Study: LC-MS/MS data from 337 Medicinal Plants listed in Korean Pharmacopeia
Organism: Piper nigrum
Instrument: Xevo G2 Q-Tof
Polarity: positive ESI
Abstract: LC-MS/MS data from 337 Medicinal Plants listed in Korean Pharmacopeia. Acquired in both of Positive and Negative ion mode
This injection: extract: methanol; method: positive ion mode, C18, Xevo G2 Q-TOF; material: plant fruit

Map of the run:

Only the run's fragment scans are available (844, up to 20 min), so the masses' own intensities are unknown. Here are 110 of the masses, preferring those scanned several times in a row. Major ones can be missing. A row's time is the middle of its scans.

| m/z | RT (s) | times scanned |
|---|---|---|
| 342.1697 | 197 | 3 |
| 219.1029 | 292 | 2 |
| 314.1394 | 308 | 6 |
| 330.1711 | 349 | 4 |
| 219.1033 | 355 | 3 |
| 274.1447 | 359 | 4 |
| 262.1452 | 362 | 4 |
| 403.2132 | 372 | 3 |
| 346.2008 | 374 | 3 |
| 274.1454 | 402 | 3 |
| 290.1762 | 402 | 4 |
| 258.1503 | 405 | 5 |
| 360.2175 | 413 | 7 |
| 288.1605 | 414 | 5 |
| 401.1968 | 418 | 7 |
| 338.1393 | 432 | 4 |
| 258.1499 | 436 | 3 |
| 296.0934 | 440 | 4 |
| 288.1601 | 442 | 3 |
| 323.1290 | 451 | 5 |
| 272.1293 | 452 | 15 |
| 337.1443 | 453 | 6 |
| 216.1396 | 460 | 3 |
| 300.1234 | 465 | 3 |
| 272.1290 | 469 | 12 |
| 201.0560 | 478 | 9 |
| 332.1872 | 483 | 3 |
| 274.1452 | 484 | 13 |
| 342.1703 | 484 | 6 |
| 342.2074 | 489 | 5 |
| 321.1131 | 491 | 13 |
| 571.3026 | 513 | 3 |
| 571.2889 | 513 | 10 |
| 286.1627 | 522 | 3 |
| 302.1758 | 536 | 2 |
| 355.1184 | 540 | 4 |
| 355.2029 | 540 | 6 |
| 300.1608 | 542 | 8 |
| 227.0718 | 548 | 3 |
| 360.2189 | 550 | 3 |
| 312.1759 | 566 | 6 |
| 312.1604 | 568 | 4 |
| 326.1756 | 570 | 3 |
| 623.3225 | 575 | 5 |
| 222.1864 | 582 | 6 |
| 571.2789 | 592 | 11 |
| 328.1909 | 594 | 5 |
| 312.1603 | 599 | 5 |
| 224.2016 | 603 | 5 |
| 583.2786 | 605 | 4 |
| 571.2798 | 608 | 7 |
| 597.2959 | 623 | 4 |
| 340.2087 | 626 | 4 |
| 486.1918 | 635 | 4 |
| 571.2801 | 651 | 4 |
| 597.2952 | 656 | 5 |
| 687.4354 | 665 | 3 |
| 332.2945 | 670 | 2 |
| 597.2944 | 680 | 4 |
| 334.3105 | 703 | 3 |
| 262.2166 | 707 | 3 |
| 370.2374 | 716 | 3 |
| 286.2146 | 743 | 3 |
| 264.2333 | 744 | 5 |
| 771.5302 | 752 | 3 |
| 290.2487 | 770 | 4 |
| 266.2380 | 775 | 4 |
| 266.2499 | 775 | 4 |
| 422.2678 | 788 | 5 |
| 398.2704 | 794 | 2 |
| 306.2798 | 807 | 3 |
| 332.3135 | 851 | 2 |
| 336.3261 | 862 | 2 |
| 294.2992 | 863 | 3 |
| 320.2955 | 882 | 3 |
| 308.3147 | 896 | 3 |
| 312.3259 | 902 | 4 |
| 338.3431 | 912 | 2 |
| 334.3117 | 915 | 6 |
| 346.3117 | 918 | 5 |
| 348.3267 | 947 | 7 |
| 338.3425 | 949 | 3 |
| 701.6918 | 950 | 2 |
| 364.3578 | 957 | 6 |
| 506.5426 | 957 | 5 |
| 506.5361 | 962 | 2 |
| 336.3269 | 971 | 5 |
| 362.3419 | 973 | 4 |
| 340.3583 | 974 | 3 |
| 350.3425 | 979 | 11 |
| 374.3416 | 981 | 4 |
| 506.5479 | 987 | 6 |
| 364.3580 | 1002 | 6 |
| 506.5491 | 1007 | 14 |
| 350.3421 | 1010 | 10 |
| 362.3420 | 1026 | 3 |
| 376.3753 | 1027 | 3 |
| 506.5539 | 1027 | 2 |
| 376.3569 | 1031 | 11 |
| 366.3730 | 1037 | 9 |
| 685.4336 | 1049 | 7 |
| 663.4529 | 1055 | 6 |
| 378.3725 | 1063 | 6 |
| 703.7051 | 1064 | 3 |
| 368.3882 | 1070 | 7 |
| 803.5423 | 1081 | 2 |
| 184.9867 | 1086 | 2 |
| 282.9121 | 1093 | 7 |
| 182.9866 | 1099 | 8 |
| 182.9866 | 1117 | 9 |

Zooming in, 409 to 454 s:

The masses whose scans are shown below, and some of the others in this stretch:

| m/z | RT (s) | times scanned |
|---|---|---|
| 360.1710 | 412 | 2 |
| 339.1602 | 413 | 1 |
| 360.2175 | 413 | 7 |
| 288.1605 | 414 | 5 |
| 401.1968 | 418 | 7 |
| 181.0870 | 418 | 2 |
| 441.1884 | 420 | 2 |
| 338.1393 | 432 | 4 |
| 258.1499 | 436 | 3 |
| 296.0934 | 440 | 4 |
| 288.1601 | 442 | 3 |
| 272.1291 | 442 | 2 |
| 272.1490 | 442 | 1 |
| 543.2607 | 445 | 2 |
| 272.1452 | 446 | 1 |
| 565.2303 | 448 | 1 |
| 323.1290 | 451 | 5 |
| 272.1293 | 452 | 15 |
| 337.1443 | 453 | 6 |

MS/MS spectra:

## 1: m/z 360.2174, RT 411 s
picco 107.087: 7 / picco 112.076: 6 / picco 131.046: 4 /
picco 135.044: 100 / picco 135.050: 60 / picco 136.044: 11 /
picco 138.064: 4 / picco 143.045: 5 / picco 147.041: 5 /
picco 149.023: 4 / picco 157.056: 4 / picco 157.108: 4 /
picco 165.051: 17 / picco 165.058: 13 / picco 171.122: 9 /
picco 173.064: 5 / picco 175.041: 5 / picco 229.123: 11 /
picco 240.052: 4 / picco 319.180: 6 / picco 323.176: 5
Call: Ion formula probably C21H30NO4+.
Assigned peaks:
  107.087 = C8H11+
  112.076 = C6H10NO+
  135.044 = C8H7O2+
  175.041 = C10H7O3+ (C11H23NO lost)
  229.123 = C15H17O2+ (C6H13NO2 lost)

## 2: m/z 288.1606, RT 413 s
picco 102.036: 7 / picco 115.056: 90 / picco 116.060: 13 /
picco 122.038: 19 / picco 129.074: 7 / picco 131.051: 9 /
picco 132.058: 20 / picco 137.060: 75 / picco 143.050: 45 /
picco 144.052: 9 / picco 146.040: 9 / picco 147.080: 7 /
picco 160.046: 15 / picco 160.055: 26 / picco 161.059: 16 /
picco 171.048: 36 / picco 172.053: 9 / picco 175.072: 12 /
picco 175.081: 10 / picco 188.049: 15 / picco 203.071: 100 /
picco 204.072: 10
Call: Composition C17H22NO3+; not identified further.
Assigned peaks:
  115.056 = C9H7+ (C8H15NO3 lost)
  131.051 = C9H7O+ (C8H15NO2 lost)
  137.060 = C8H9O2+ (C9H13NO lost)
  143.050 = C10H7O+ (C7H15NO2 lost)
  147.080 = C10H11O+ (C7H11NO2 lost)
  203.071 = C12H11O3+ (C5H11N lost)

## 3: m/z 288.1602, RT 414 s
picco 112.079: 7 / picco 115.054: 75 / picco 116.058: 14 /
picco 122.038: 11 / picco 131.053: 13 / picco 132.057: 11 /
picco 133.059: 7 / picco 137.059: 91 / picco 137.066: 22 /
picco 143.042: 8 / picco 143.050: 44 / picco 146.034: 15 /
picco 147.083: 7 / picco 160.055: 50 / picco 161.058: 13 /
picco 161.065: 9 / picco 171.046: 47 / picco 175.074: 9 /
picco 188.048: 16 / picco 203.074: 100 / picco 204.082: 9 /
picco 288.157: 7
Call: Composition C17H22NO3+; not identified further. A better scan would help confirm this.

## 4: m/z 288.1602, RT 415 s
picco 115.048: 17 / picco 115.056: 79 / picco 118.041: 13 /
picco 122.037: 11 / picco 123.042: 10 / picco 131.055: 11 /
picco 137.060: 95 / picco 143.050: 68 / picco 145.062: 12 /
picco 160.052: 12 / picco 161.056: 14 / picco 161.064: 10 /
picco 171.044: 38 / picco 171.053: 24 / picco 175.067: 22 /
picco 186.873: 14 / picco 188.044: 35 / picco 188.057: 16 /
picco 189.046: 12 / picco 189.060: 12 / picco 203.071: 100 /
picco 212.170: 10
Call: Composition C17H22NO3+; not identified further.
Assigned peaks:
  115.056 = C9H7+ (C8H15NO3 lost)
  137.060 = C8H9O2+ (C9H13NO lost)
  143.050 = C10H7O+ (C7H15NO2 lost)
  171.044 = C11H7O2+ (C6H15NO lost)
  203.071 = C12H11O3+ (C5H11N lost)

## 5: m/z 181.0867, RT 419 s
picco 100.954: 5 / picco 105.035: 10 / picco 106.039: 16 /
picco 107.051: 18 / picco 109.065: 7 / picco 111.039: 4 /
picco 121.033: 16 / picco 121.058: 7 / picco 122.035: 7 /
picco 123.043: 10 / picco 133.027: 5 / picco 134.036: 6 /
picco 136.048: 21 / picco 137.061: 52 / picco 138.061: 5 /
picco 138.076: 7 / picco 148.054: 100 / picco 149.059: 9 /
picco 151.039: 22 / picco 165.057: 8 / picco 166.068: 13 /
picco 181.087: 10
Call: Ranked ion formulas (unconfirmed): C10H13O3+ 0.75. Top candidate: [M+H]+ of C10H12O3. If C10H13O3+: fragment formulas: 165.057 C9H9O3+, 151.039 C8H7O3+, 137.061 C8H9O2+, 109.065 C7H9O+, 107.051 C7H7O+, 105.035 C7H5O+. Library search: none.

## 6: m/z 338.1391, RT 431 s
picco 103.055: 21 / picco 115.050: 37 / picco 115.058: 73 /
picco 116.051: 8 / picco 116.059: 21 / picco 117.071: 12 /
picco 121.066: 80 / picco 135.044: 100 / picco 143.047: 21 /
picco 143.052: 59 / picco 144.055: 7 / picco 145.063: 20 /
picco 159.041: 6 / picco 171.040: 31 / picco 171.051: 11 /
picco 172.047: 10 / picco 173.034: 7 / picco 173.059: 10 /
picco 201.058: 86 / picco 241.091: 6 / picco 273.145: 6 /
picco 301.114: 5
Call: Composition C20H20NO4+; not identified further.
Assigned peaks:
  103.055 = C8H7+
  117.071 = C9H9+
  121.066 = C8H9O+
  135.044 = C8H7O2+

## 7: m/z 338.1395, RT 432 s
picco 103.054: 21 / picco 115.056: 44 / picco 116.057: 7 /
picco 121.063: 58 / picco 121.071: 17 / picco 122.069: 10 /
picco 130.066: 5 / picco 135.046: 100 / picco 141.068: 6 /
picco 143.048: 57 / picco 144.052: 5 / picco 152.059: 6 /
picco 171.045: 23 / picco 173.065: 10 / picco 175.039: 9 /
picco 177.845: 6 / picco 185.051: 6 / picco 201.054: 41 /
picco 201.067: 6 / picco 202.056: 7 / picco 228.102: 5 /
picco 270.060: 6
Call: Ion formula probably C20H20NO4+. A better scan would help confirm this.
Assigned peaks:
  103.054 = C8H7+
  115.056 = C9H7+
  130.066 = C9H8N+
  135.046 = C8H7O2+
  171.045 = C11H7O2+ (C9H13NO2 lost)
  175.039 = C10H7O3+ (C10H13NO lost)
  228.102 = C14H14NO2+ (C6H6O2 lost)

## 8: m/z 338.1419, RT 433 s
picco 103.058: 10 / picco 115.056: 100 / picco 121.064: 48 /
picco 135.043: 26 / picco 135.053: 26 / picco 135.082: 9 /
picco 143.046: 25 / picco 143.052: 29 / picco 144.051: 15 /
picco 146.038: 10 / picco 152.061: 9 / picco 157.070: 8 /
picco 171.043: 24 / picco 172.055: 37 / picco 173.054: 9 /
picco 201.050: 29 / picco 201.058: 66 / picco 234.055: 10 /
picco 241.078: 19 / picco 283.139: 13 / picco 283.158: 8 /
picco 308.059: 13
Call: Ion formula probably C20H20NO4+. A better scan would help confirm this.

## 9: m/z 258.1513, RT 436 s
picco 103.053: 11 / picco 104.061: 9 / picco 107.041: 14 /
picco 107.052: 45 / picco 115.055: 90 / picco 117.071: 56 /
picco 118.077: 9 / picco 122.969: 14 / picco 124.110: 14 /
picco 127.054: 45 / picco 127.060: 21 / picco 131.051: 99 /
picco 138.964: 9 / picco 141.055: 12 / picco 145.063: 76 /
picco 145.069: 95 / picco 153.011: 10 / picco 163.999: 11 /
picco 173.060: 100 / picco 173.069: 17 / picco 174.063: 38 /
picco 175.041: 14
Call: Ion formula probably C16H20NO2+. Some main peaks are unassigned, so the spectrum may be mixed.

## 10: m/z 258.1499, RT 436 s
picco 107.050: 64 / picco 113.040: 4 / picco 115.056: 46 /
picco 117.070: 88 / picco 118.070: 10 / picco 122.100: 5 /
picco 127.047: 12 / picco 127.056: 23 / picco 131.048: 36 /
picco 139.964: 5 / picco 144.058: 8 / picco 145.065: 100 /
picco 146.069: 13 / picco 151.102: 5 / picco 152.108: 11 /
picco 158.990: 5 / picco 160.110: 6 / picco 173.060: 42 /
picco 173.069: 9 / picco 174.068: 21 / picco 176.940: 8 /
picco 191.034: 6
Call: Ion C16H20NO2+, likely [M+H]+ of C16H19NO2; structure open.
Assigned peaks:
  107.050 = C7H7O+ (C9H13NO lost)
  113.040 = C9H5+ (C7H15NO2 lost)
  115.056 = C9H7+ (C7H13NO2 lost)
  117.070 = C9H9+ (C7H11NO2 lost)
  127.056 = C10H7+ (C6H13NO2 lost)
  145.065 = C10H9O+ (C6H11NO lost)
  152.108 = C9H14NO+ (C7H6O lost)
  173.060 = C11H9O2+ (C5H11N lost)
Ranked candidates for C16H19NO2 [M+H]+:
  40% Coumaperine, O=C(C=CC=Cc1ccc(O)cc1)N1CCCCC1
  13% 5-(3-hydroxyphenyl)-1-piperidin-1-ylpenta-2,4-dien-1-one, O=C(C=CC=Cc1cccc(O)c1)N1CCCCC1
  47% none of these

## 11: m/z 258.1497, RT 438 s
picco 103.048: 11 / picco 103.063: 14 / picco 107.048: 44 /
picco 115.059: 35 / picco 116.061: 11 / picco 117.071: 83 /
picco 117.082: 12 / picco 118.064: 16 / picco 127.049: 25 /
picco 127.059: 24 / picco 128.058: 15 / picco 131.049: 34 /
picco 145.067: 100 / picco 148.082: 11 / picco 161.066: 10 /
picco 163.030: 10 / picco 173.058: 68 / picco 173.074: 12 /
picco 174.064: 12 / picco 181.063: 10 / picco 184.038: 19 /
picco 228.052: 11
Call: Ion C16H20NO2+, likely [M+H]+ of C16H19NO2; structure open.

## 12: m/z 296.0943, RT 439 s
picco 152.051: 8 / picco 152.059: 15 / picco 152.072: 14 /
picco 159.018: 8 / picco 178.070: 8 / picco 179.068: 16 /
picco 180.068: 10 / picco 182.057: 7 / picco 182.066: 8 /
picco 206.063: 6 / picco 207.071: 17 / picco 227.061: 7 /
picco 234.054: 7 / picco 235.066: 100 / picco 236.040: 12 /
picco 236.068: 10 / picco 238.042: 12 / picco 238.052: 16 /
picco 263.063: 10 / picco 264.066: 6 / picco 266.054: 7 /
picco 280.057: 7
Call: Ion C17H14NO4+, likely [M+H]+ of C17H13NO4; structure open. A better scan would help confirm this.
Assigned peaks:
  152.051 = C11H6N+ (C6H8O4 lost)
  180.068 = C9H10NO3+ (C8H4O lost)
  206.063 = C14H8NO+ (C3H6O3 lost)
  238.052 = C14H8NO3+ (C3H6O lost)
  264.066 = C16H10NO3+ (CH4O lost)

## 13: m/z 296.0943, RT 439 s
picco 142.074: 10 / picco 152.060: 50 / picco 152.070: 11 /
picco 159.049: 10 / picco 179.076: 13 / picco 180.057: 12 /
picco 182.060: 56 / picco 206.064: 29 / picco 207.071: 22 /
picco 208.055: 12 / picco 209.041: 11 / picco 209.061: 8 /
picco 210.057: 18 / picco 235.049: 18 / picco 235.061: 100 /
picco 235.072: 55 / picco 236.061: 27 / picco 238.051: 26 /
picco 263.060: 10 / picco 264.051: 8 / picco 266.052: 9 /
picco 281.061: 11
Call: Composition C17H14NO4+; not identified further. A better scan would help confirm this. Some main peaks are unassigned, so the spectrum may be mixed.

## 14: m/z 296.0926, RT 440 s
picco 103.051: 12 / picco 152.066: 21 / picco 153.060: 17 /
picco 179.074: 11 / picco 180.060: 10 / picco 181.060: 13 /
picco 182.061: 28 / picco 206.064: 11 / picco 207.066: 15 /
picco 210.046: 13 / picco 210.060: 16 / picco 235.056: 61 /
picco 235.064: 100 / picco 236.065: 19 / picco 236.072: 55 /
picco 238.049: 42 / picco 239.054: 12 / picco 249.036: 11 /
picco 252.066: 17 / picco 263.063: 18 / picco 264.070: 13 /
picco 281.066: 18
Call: Ion C17H14NO4+, likely [M+H]+ of C17H13NO4; structure open.
Assigned peaks:
  182.061 = C12H8NO+ (C5H6O3 lost)
  207.066 = C11H11O4+ (C6H3N lost)
  236.072 = C15H10NO2+ (C2H4O2 lost)
  238.049 = C14H8NO3+ (C3H6O lost)
  252.066 = C15H10NO3+ (C2H4O lost)
  264.070 = C16H10NO3+ (CH4O lost)

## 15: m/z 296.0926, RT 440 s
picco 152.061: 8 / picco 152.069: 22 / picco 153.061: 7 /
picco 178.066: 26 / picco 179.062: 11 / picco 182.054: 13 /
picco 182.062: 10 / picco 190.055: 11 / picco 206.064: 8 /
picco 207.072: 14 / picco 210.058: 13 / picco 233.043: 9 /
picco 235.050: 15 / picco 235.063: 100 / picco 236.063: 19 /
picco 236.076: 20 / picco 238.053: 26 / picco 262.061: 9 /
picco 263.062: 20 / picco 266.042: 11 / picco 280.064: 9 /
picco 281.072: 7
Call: Ion C17H14NO4+, likely [M+H]+ of C17H13NO4; structure open.
Assigned peaks:
  178.066 = C13H8N+ (C4H6O4 lost)
  182.062 = C12H8NO+ (C5H6O3 lost)
  210.058 = C13H8NO2+ (C4H6O2 lost)
  238.053 = C14H8NO3+ (C3H6O lost)
  280.064 = C16H10NO4+ (CH4 lost)

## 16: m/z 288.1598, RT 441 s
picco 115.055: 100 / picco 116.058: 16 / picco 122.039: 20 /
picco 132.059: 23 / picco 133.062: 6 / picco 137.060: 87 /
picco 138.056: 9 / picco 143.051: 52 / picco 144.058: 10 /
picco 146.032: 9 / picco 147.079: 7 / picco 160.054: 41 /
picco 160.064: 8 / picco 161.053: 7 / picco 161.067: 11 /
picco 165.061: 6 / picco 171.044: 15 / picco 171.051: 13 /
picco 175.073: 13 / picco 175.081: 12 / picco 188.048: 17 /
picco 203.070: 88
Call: Composition C17H22NO3+; not identified further.
Assigned peaks:
  115.055 = C9H7+ (C8H15NO3 lost)
  137.060 = C8H9O2+ (C9H13NO lost)
  138.056 = C7H8NO2+ (C10H14O lost)
  143.051 = C10H7O+ (C7H15NO2 lost)
  171.044 = C11H7O2+ (C6H15NO lost)
  203.070 = C12H11O3+ (C5H11N lost)

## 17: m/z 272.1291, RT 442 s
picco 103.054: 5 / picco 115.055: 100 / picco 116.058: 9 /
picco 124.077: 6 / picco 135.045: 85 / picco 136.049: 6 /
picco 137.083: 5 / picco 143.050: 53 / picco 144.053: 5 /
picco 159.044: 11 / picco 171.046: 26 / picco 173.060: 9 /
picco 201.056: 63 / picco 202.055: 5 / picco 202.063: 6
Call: [M+H]+ of Piperyline (C16H17NO3); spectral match. O=C(C=CC=Cc1ccc2c(c1)OCO2)N1CCCC1.
Assigned peaks:
  103.054 = C8H7+ (C8H11NO3 lost)
  115.055 = C9H7+ (C7H11NO3 lost)
  135.045 = C8H7O2+ (C8H11NO lost)
  143.050 = C10H7O+ (C6H11NO2 lost)
  159.044 = C10H7O2+ (C6H11NO lost)
  171.046 = C11H7O2+ (C5H11NO lost)
  173.060 = C11H9O2+ (C5H9NO lost)
  201.056 = C12H9O3+ (C4H9N lost)

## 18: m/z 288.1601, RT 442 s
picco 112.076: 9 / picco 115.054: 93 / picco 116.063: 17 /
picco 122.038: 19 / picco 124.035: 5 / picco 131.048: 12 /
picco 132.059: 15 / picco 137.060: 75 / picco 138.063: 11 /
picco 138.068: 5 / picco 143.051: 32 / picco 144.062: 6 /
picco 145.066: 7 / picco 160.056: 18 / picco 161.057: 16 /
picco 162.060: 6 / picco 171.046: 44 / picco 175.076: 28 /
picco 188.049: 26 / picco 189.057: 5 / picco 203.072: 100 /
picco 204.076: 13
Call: Composition C17H22NO3+; not identified further. Likely class: Phenols.
Assigned peaks:
  112.076 = C6H10NO+ (C11H12O2 lost)
  115.054 = C9H7+ (C8H15NO3 lost)
  137.060 = C8H9O2+ (C9H13NO lost)
  143.051 = C10H7O+ (C7H15NO2 lost)
  145.066 = C10H9O+ (C7H13NO2 lost)
  171.046 = C11H7O2+ (C6H15NO lost)
  175.076 = C11H11O2+ (C6H11NO lost)
  189.057 = C11H9O3+ (C6H13N lost)
  203.072 = C12H11O3+ (C5H11N lost)

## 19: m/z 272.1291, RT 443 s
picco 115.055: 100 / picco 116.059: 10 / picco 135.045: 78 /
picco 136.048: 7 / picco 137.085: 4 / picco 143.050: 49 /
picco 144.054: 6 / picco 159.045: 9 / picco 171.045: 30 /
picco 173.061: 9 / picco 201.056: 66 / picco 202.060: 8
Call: Piperyline, C16H17NO3, [M+H]+, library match (level 2). SMILES C1CCN(C(=O)C=CC=Cc2ccc3c(c2)OCO3)C1.
Assigned peaks:
  115.055 = C9H7+ (C7H11NO3 lost)
  135.045 = C8H7O2+ (C8H11NO lost)
  143.050 = C10H7O+ (C6H11NO2 lost)
  159.045 = C10H7O2+ (C6H11NO lost)
  171.045 = C11H7O2+ (C5H11NO lost)
  173.061 = C11H9O2+ (C5H9NO lost)
  201.056 = C12H9O3+ (C4H9N lost)

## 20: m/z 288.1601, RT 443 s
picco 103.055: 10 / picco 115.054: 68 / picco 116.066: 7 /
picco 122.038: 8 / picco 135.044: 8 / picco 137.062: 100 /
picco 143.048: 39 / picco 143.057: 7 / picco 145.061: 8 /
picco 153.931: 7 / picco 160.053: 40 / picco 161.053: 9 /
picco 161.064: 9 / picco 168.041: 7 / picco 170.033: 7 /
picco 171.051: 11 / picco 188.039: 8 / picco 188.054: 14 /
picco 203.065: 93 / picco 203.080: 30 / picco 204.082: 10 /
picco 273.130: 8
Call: Composition C17H22NO3+; not identified further.
Assigned peaks:
  103.055 = C8H7+ (C9H15NO3 lost)
  115.054 = C9H7+ (C8H15NO3 lost)
  135.044 = C8H7O2+ (C9H15NO lost)
  137.062 = C8H9O2+ (C9H13NO lost)

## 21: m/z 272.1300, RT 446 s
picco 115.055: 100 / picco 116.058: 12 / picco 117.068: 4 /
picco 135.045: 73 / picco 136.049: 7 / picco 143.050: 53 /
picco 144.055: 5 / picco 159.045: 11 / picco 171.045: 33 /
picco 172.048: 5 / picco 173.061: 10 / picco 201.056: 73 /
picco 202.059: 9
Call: [M+H]+, C16H17NO3, O=C(C=CC=Cc1ccc2c(c1)OCO2)N1CCCC1, Piperyline [level 2]. Class: Benzodioxoles.
Assigned peaks:
  115.055 = C9H7+ (C7H11NO3 lost)
  135.045 = C8H7O2+ (C8H11NO lost)
  143.050 = C10H7O+ (C6H11NO2 lost)
  159.045 = C10H7O2+ (C6H11NO lost)
  171.045 = C11H7O2+ (C5H11NO lost)
  173.061 = C11H9O2+ (C5H9NO lost)
  201.056 = C12H9O3+ (C4H9N lost)

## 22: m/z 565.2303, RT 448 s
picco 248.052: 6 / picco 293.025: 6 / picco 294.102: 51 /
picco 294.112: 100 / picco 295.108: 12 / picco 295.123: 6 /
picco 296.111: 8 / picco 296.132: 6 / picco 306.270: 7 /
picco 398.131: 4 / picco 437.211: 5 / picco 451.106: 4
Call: Elutes with scan 21, and together they fit one molecule, C16H17NO3, as [M+H]+ there and [2M+Na]+ here. [2M+Na]+ of C16H17NO3, probably Piperyline, O=C(C=CC=Cc1ccc2c(c1)OCO2)N1CCCC1. Likely class: Benzodioxoles. This ion alone may not settle the call.
Assigned peaks:
  296.132 = C18H18NO3+

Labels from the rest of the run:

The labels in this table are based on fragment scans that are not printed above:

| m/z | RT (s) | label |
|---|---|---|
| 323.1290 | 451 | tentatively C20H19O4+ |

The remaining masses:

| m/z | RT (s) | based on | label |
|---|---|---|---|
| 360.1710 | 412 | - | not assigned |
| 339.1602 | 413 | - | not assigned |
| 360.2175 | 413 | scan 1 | tentatively C21H30NO4+ |
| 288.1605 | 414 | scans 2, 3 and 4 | C17H22NO3+ |
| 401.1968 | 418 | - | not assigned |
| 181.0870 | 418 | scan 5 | not assigned |
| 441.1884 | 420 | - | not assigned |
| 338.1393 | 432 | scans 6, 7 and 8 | C20H20NO4+ |
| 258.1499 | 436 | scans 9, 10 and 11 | probably C16H19NO2 [M+H]+ |
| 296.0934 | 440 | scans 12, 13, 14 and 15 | probably C17H13NO4 [M+H]+ |
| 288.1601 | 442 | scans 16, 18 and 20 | C17H22NO3+ |
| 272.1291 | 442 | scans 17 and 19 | putatively Piperyline, C16H17NO3 [M+H]+ |
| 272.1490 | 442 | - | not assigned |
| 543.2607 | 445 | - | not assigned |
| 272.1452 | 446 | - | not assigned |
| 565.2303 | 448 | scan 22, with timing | probably [2M+Na]+ of the molecule that gives 272.1293 (putatively Piperyline) |
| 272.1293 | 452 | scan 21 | putatively Piperyline, C16H17NO3 [M+H]+ |
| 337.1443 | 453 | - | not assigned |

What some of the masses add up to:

- At 452 s, 2 masses probably come from one molecule, putatively Piperyline (C16H17NO3): 272.1293 [M+H]+ and 565.2303 [2M+Na]+.